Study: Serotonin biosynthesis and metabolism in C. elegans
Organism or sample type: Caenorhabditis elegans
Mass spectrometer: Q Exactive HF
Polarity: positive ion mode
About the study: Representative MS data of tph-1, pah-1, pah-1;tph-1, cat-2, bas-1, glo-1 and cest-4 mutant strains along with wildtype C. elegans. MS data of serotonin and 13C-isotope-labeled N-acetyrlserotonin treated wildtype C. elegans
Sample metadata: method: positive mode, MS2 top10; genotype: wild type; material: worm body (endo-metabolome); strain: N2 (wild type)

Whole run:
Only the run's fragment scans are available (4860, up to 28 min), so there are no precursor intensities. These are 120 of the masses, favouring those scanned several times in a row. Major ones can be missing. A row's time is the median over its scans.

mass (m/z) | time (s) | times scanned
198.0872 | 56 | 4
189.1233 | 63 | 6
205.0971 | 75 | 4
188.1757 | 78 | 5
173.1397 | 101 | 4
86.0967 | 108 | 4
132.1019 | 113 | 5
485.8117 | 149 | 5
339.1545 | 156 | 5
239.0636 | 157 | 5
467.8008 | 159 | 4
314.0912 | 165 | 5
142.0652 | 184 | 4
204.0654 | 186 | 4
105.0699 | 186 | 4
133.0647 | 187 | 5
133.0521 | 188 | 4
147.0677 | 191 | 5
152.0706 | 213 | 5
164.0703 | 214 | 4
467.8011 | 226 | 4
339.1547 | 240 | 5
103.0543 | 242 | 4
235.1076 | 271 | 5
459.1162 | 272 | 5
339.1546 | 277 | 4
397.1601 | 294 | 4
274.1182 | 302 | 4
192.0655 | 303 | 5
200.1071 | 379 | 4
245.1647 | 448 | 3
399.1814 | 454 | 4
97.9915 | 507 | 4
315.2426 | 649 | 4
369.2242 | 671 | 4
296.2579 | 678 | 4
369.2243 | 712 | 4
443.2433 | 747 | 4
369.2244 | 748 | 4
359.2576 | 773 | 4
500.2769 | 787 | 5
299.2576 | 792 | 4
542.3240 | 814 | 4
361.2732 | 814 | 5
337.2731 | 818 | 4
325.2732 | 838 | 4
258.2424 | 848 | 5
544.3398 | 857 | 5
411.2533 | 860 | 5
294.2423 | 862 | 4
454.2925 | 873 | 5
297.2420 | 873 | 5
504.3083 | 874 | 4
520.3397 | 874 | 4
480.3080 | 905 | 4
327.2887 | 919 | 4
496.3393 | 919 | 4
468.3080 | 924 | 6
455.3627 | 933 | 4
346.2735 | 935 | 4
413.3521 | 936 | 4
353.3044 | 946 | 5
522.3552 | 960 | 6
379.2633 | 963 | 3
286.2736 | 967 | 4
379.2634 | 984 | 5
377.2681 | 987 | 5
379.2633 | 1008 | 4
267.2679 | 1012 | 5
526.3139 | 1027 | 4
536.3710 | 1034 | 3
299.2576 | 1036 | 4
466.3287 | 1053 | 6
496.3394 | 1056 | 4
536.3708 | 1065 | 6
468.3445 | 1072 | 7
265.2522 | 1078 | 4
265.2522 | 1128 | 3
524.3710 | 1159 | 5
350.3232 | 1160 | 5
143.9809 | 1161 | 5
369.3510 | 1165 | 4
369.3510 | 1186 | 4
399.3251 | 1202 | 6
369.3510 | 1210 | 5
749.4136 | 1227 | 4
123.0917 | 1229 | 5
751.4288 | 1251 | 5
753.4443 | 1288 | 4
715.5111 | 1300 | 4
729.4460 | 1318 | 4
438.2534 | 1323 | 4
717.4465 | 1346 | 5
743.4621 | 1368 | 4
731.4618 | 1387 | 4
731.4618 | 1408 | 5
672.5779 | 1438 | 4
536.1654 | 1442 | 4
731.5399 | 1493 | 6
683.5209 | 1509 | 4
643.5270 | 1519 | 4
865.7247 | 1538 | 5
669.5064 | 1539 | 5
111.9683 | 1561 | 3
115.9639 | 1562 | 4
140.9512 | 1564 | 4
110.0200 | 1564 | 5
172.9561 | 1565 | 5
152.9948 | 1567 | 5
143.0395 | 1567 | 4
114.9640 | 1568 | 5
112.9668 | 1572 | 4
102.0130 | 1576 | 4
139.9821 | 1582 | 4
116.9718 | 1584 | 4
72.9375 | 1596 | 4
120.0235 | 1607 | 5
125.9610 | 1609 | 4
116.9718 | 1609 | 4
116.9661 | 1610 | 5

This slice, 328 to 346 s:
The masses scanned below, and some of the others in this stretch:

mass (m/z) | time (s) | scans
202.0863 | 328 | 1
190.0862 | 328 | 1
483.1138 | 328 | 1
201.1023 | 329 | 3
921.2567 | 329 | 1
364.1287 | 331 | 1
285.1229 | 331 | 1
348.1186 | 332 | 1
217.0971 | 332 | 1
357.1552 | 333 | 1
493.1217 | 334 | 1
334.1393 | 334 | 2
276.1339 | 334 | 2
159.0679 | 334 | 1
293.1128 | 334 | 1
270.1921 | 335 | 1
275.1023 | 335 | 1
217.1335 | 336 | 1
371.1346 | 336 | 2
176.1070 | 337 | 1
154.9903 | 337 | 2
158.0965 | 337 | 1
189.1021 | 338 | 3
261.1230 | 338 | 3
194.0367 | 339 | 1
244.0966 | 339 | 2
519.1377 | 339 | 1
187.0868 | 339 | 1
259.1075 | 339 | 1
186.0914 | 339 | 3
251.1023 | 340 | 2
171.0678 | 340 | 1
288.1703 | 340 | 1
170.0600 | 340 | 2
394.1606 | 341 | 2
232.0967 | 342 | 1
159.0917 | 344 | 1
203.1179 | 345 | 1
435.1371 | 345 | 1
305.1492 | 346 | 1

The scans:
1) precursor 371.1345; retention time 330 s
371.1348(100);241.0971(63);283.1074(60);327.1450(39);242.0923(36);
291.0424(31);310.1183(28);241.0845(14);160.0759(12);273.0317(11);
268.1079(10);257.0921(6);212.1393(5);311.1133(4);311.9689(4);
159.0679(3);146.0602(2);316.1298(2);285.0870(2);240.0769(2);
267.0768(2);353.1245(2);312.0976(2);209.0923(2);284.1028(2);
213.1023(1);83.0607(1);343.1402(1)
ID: Ion formula C18H19N4O5+; adduct and structure open. This ion alone may not settle the call.
Fragment ions: m/z 371.1348 C18H19N4O5+ precursor; m/z 327.1450 C17H19N4O3+ loss of CO2; m/z 311.1133 C16H15N4O3+ loss of C2H4O2; m/z 310.1183 C17H16N3O3+ loss of CH3NO2; m/z 283.1074 C16H15N2O3+ loss of C2H4N2O2; m/z 268.1079 C15H14N3O2+; m/z 257.0921 C14H13N2O3+; m/z 242.0923 C13H12N3O2+; m/z 241.0971 C14H13N2O2+; m/z 241.0845 C13H11N3O2+•; m/z 160.0759 C10H10NO+

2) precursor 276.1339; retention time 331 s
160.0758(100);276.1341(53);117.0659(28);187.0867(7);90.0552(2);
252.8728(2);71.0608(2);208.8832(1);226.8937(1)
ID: C14H18N3O3+ fits the precursor's mass; [M+H]+ of C14H17N3O3. Structure not assigned.
Fragment ions: m/z 276.1341 C14H18N3O3+ precursor; m/z 187.0867 C11H11N2O+ loss of C3H7NO2; m/z 160.0758 C10H10NO+; m/z 117.0659 C4H9N2O2+

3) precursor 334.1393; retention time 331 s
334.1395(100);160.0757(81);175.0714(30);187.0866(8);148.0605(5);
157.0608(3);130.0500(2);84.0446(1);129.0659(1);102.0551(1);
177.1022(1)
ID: Ion C16H20N3O5+, likely [M+H]+ of C16H19N3O5; structure open.
Fragment ions: m/z 334.1395 C16H20N3O5+ precursor; m/z 187.0866 C11H11N2O+; m/z 175.0714 C6H11N2O4+; m/z 160.0757 C10H10NO+; m/z 148.0605 C5H10NO4+

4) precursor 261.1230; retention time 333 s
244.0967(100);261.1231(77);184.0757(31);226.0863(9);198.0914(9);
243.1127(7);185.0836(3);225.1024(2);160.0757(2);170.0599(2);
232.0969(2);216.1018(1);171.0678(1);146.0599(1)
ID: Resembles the [M+NH4]+ spectrum of Piperine (O=C(C=CC=Cc1ccc2c(c1)OCO2)N1CCCCC1, m/z 303.1703); the precursor differs by -C3H6. That gives C14H13NO3 ([M+NH4]+). Treat the relationship as a lead only.
Fragment ions: m/z 261.1231 C14H17N2O3+ precursor; m/z 244.0967 C14H14NO3+ loss of NH3; m/z 232.0969 C13H14NO3+ loss of CH3N; m/z 226.0863 C14H12NO2+ loss of H2O + NH3; m/z 198.0914 C13H12NO+ loss of CH5NO2; m/z 184.0757 C12H10NO+ loss of C2H7NO2; m/z 170.0599 C11H8NO+ loss of C3H9NO2; m/z 160.0757 C10H10NO+; m/z 146.0599 C9H8NO+

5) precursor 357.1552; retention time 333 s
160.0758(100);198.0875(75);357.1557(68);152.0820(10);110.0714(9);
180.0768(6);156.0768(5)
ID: Ion C18H21N4O4+, likely [M+H]+ of C18H20N4O4; structure open.
Fragment ions: m/z 357.1557 C18H21N4O4+ precursor; m/z 198.0875 C8H12N3O3+; m/z 180.0768 C8H10N3O2+; m/z 160.0758 C10H10NO+; m/z 156.0768 C6H10N3O2+; m/z 152.0820 C7H10N3O+; m/z 110.0714 C5H8N3+

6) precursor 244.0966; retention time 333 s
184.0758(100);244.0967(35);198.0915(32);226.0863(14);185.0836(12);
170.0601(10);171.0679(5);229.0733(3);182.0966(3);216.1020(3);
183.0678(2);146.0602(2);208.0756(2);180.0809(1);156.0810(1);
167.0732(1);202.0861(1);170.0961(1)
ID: Appears at about the same time as scan 4, and together they fit one molecule, C14H13NO3, as [M+NH4]+ there and [M+H]+ here. That would make the ion C14H14NO3+.
Fragment ions: m/z 244.0967 C14H14NO3+ precursor; m/z 226.0863 C14H12NO2+ loss of H2O; m/z 198.0915 C13H12NO+ loss of CH2O2; m/z 185.0836 C12H11NO+•; m/z 184.0758 C12H10NO+ loss of C2H4O2; m/z 170.0601 C11H8NO+ loss of C3H6O2

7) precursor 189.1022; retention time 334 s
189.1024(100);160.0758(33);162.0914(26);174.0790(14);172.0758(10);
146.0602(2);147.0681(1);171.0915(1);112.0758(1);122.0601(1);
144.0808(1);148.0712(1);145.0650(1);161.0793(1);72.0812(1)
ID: Ion formula C11H13N2O+; adduct and structure open.
Fragment ions: m/z 189.1024 C11H13N2O+ precursor; m/z 174.0790 C10H10N2O+•; m/z 172.0758 C11H10NO+ loss of NH3; m/z 162.0914 C10H12NO+ loss of HCN; m/z 160.0758 C10H10NO+ loss of CH3N; m/z 146.0602 C9H8NO+ loss of C2H5N

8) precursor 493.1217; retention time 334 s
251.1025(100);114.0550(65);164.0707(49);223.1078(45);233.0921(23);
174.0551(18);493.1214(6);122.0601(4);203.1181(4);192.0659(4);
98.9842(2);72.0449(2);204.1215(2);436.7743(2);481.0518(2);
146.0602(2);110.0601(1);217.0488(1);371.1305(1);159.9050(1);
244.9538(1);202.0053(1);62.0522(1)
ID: Small ions: 114.0550 C5H8NO2+. Formula candidates: C23H22N2NaO9+, score 0.27. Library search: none.

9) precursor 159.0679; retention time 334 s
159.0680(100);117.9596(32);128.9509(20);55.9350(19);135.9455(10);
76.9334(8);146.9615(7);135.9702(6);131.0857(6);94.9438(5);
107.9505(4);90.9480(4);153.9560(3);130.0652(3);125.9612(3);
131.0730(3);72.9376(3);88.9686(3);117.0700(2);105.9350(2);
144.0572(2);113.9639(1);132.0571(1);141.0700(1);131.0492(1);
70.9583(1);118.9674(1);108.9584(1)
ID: Likely inorganic or metal-containing ion.

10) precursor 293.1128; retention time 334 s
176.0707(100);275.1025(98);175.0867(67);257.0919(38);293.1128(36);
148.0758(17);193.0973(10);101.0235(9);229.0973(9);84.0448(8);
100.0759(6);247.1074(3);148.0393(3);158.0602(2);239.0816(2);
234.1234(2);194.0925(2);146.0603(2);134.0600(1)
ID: Ion C14H17N2O5+, likely [M+H]+ of C14H16N2O5; structure open.
Fragment ions: m/z 293.1128 C14H17N2O5+ precursor; m/z 275.1025 C14H15N2O4+ loss of H2O; m/z 257.0919 C14H13N2O3+ loss of 2 H2O; m/z 229.0973 C13H13N2O2+ loss of CH2O2 + H2O; m/z 193.0973 C10H13N2O2+; m/z 176.0707 C10H10NO2+; m/z 175.0867 C10H11N2O+; m/z 148.0758 C9H10NO+; m/z 101.0235 C4H5O3+; m/z 100.0759 C5H10NO+; m/z 84.0448 C4H6NO+

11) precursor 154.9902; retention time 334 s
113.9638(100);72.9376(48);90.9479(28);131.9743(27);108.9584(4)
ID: Likely inorganic or metal-containing ion.

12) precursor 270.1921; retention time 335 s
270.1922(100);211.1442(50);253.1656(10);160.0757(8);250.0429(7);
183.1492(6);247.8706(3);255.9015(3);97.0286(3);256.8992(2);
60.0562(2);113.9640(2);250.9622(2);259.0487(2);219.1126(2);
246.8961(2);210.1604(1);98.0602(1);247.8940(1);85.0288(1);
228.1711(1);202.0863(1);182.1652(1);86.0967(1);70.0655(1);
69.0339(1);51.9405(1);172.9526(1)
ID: Ion C12H24N5O2+, likely [M+H]+ of C12H23N5O2; structure open. Class: Carboxylic acids and derivatives.
Fragment ions: m/z 270.1922 C12H24N5O2+ precursor; m/z 253.1656 C12H21N4O2+ loss of NH3; m/z 211.1442 C11H19N2O2+ loss of CH5N3; m/z 183.1492 C10H19N2O+ loss of C2H5N3O; m/z 97.0286 C5H5O2+
Ranked candidates for C12H23N5O2 [M+H]+: cyclo(L-Leu-Arg), CC(C)CC1NC(=O)C(CCCNC(=N)N)NC1=O 39%; CCC(C)C1NC(=O)C(CCCNC(=N)N)NC1=O (in silico) 4%; not listed 57%

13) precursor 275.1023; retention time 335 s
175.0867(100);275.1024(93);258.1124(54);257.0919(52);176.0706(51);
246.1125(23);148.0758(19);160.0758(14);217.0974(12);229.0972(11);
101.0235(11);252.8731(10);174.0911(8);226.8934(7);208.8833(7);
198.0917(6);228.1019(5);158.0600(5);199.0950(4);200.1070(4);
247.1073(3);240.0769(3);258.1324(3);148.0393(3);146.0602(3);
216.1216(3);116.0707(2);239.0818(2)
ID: Elutes with scan 10, and the two masses fit one molecule, C14H16N2O5, as [M+H]+ there and [M+H-H2O]+ here. That would make the ion C14H15N2O4+.
Fragment ions: m/z 275.1024 C14H15N2O4+ precursor; m/z 257.0919 C14H13N2O3+ loss of H2O; m/z 229.0972 C13H13N2O2+ loss of CH2O2; m/z 217.0974 C12H13N2O2+ loss of C2H2O2; m/z 200.1070 C13H14NO+ loss of CHNO3; m/z 198.0917 C13H12NO+ loss of CH3NO3; m/z 176.0706 C10H10NO2+ loss of C4H5NO2; m/z 175.0867 C10H11N2O+; m/z 174.0911 C11H12NO+; m/z 160.0758 C10H10NO+; m/z 158.0600 C10H8NO+; m/z 148.0758 C9H10NO+; m/z 101.0235 C4H5O3+

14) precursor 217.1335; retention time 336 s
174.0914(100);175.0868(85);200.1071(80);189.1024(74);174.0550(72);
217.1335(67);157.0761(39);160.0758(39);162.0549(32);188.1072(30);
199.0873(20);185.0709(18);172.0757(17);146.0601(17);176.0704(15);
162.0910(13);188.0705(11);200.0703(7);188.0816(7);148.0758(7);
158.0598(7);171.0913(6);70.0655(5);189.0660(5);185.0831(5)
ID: Tentative composition C13H17N2O+.
Fragment ions: m/z 217.1335 C13H17N2O+ precursor; m/z 200.1071 C13H14NO+ loss of NH3; m/z 189.1024 C11H13N2O+ loss of C2H4; m/z 188.1072 C12H14NO+ loss of CH3N; m/z 175.0868 C10H11N2O+ loss of C3H6; m/z 174.0914 C11H12NO+ loss of C2H5N; m/z 172.0757 C11H10NO+ loss of C2H7N; m/z 171.0913 C11H11N2+ loss of C2H6O; m/z 162.0910 C10H12NO+ loss of C3H5N; m/z 160.0758 C10H10NO+ loss of C3H7N; m/z 158.0598 C10H8NO+ loss of C3H9N; m/z 157.0761 C10H9N2+ loss of C3H8O; m/z 148.0758 C9H10NO+ loss of C4H7N; m/z 146.0601 C9H8NO+ loss of C4H9N; m/z 70.0655 C4H8N+
Ranked candidates for C13H16N2O [M+H]+: 2-Methyl-6-methoxy-1,2,3,4-tetrahydro-beta-carboline, COc1ccc2[nH]c3c(c2c1)CCN(C)C3 6%; 1-ethyl-2,3,4,9-tetrahydro-1H-pyrido[3,4-b]indol-6-ol, CCC1NCCc2c1[nH]c1ccc(O)cc21 4%; not listed 90%

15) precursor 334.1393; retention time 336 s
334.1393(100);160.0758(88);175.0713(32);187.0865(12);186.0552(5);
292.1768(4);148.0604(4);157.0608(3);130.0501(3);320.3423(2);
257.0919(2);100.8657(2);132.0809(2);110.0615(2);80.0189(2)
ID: Ion C16H20N3O5+, likely [M+H]+ of C16H19N3O5; structure open.
Fragment ions: m/z 334.1393 C16H20N3O5+ precursor; m/z 187.0865 C11H11N2O+; m/z 186.0552 C11H8NO2+; m/z 175.0713 C6H11N2O4+; m/z 160.0758 C10H10NO+; m/z 148.0604 C5H10NO4+

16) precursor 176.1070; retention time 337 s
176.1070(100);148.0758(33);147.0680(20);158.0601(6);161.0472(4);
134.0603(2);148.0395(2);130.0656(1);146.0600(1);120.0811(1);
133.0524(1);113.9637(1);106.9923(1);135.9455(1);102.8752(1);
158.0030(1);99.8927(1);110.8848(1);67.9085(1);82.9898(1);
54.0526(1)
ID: Ion C11H14NO+, likely [M+H]+ of C11H13NO; structure open.
Fragment ions: m/z 176.1070 C11H14NO+ precursor; m/z 148.0758 C9H10NO+ loss of C2H4; m/z 147.0680 C9H9NO+•; m/z 146.0600 C9H8NO+ loss of C2H6; m/z 134.0603 C8H8NO+ loss of C3H6; m/z 130.0656 C9H8N+ loss of C2H6O; m/z 120.0811 C8H10N+ loss of C3H4O

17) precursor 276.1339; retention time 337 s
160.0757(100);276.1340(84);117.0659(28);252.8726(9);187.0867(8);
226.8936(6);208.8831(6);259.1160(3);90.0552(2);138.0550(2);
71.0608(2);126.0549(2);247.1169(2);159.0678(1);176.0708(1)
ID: Tentative composition C14H18N3O3+. This ion alone may not settle the call.
Fragment ions: m/z 276.1340 C14H18N3O3+ precursor; m/z 187.0867 C11H11N2O+ loss of C3H7NO2; m/z 160.0757 C10H10NO+; m/z 117.0659 C4H9N2O2+

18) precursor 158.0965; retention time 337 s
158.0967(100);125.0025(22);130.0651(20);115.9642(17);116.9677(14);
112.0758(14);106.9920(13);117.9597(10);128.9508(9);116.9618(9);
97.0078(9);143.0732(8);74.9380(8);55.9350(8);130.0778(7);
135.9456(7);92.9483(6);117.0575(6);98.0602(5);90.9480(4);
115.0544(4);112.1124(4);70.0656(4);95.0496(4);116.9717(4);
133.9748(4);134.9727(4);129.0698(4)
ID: Tentative composition C11H12N+. This ion alone may not settle the call.

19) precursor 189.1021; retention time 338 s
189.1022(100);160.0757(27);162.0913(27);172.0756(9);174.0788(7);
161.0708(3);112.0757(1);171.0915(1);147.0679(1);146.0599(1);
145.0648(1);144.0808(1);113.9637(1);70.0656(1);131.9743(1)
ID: Ion formula C11H13N2O+; adduct and structure open.
Fragment ions: m/z 189.1022 C11H13N2O+ precursor; m/z 174.0788 C10H10N2O+•; m/z 172.0756 C11H10NO+ loss of NH3; m/z 171.0915 C11H11N2+ loss of H2O; m/z 162.0913 C10H12NO+ loss of HCN; m/z 161.0708 C9H9N2O+ loss of C2H4; m/z 160.0757 C10H10NO+ loss of CH3N; m/z 146.0599 C9H8NO+ loss of C2H5N; m/z 112.0757 C6H10NO+ loss of C5H3N

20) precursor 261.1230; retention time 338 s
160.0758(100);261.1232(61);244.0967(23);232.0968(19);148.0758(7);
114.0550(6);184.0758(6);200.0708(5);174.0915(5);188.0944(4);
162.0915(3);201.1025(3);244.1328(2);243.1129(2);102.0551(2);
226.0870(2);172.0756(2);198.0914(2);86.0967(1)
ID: Ion C14H17N2O3+, likely [M+H]+ of C14H16N2O3; structure open.
Fragment ions: m/z 261.1232 C14H17N2O3+ precursor; m/z 244.0967 C14H14NO3+ loss of NH3; m/z 232.0968 C13H14NO3+ loss of CH3N; m/z 200.0708 C12H10NO2+ loss of C2H7NO; m/z 184.0758 C12H10NO+ loss of C2H7NO2; m/z 174.0915 C11H12NO+ loss of C3H5NO2; m/z 160.0758 C10H10NO+; m/z 148.0758 C9H10NO+; m/z 114.0550 C5H8NO2+
Ranked candidates for C14H16N2O3 [M+H]+: O=C(O)CCC1NCCc2c1[nH]c1ccc(O)cc21 (in silico) 15%; COC(=O)C1(C)NCCc2c1[nH]c1ccc(O)cc21 5%; not listed 80%

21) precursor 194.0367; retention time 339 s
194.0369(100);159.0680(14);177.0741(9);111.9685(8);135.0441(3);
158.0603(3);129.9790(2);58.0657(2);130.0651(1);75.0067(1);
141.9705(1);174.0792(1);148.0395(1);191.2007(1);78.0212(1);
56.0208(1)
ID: Losses from the precursor: HCl to 158.0603. Small ions: 130.0651 C9H8N+. No formula scored well. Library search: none.

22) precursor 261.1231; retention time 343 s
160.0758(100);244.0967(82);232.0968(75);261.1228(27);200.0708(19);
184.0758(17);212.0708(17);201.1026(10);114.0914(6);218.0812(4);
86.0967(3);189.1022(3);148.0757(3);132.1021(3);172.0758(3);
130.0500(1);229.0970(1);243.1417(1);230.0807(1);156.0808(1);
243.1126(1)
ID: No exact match. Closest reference: Piperine, O=C(C=CC=Cc1ccc2c(c1)OCO2)N1CCCCC1 ([M+NH4]+ 303.1703), shifted by -42.0470 (-C3H6). Ion C14H17N2O3+, neutral C14H13NO3. Treat the relationship as a lead only.
Fragment ions: m/z 261.1228 C14H17N2O3+ precursor; m/z 244.0967 C14H14NO3+ loss of NH3; m/z 232.0968 C13H14NO3+ loss of CH3N; m/z 218.0812 C12H12NO3+ loss of C2H5N; m/z 200.0708 C12H10NO2+ loss of C2H7NO; m/z 184.0758 C12H10NO+ loss of C2H7NO2; m/z 172.0758 C11H10NO+ loss of C3H7NO2; m/z 160.0758 C10H10NO+; m/z 148.0757 C9H10NO+

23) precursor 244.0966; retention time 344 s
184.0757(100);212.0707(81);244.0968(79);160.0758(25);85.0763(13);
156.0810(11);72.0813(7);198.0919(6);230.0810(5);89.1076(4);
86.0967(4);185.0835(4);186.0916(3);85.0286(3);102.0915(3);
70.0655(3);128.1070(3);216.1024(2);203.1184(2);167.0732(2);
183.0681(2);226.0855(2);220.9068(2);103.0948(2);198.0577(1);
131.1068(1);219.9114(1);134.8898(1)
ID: Appears at about the same time as scan 4, and together they fit one molecule, C14H13NO3, as [M+NH4]+ there and [M+H]+ here. So this ion is probably C14H14NO3+.
Fragment ions: m/z 244.0968 C14H14NO3+ precursor; m/z 230.0810 C13H12NO3+ loss of CH2; m/z 212.0707 C13H10NO2+ loss of CH4O; m/z 198.0919 C13H12NO+ loss of CH2O2; m/z 184.0757 C12H10NO+ loss of C2H4O2; m/z 160.0758 C10H10NO+ loss of C4H4O2; m/z 156.0810 C11H10N+ loss of C3H4O3

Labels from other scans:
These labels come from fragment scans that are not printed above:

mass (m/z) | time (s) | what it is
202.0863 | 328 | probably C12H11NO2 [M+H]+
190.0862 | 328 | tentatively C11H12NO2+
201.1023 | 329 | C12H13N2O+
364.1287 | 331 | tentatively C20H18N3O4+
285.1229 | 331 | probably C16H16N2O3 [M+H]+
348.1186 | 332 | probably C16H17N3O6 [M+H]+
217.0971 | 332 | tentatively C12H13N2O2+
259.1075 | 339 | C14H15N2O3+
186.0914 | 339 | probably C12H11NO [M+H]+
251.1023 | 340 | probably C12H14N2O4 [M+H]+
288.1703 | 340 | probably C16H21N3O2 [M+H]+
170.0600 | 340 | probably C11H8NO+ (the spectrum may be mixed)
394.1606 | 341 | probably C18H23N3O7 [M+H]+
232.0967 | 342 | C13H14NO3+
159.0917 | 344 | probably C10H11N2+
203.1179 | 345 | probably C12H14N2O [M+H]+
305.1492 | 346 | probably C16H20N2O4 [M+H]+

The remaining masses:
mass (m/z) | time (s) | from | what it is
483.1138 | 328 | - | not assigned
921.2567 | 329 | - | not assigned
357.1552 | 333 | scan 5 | probably C18H20N4O4 [M+H]+
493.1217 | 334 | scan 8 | not assigned
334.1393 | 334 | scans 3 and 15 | probably C16H19N3O5 [M+H]+
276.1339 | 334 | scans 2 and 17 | probably C14H17N3O3 [M+H]+
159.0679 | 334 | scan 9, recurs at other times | probably an inorganic or metal-containing ion (perhaps background, or a peak's tail)
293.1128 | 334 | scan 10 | probably C14H16N2O5 [M+H]+
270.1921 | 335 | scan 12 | probably C12H23N5O2 [M+H]+
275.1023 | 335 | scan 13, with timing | probably [M+H-H2O]+ of the molecule that gives 293.1128 (C14H16N2O5)
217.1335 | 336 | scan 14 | tentatively C13H17N2O+
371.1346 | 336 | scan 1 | probably C18H19N4O5+
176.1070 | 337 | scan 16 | probably C11H13NO [M+H]+
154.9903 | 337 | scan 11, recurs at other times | probably an inorganic or metal-containing ion (perhaps background, or a peak's tail)
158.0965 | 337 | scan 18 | tentatively C11H12N+
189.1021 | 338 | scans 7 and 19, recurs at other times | C11H13N2O+ (perhaps background, or a peak's tail)
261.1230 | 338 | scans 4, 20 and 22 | probably C14H13NO3 [M+NH4]+
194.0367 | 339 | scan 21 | not assigned
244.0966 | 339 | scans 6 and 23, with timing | probably [M+H]+ of the molecule that gives 261.1230 (C14H13NO3)
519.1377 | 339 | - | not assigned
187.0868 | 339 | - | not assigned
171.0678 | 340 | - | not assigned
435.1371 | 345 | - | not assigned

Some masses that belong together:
- At 334 s, 2 masses probably come from one molecule, C14H16N2O5: 293.1128 [M+H]+ and 275.1023 [M+H-H2O]+.
- At 338 s, 2 masses probably come from one molecule, C14H13NO3: 261.1230 [M+NH4]+ and 244.0966 [M+H]+.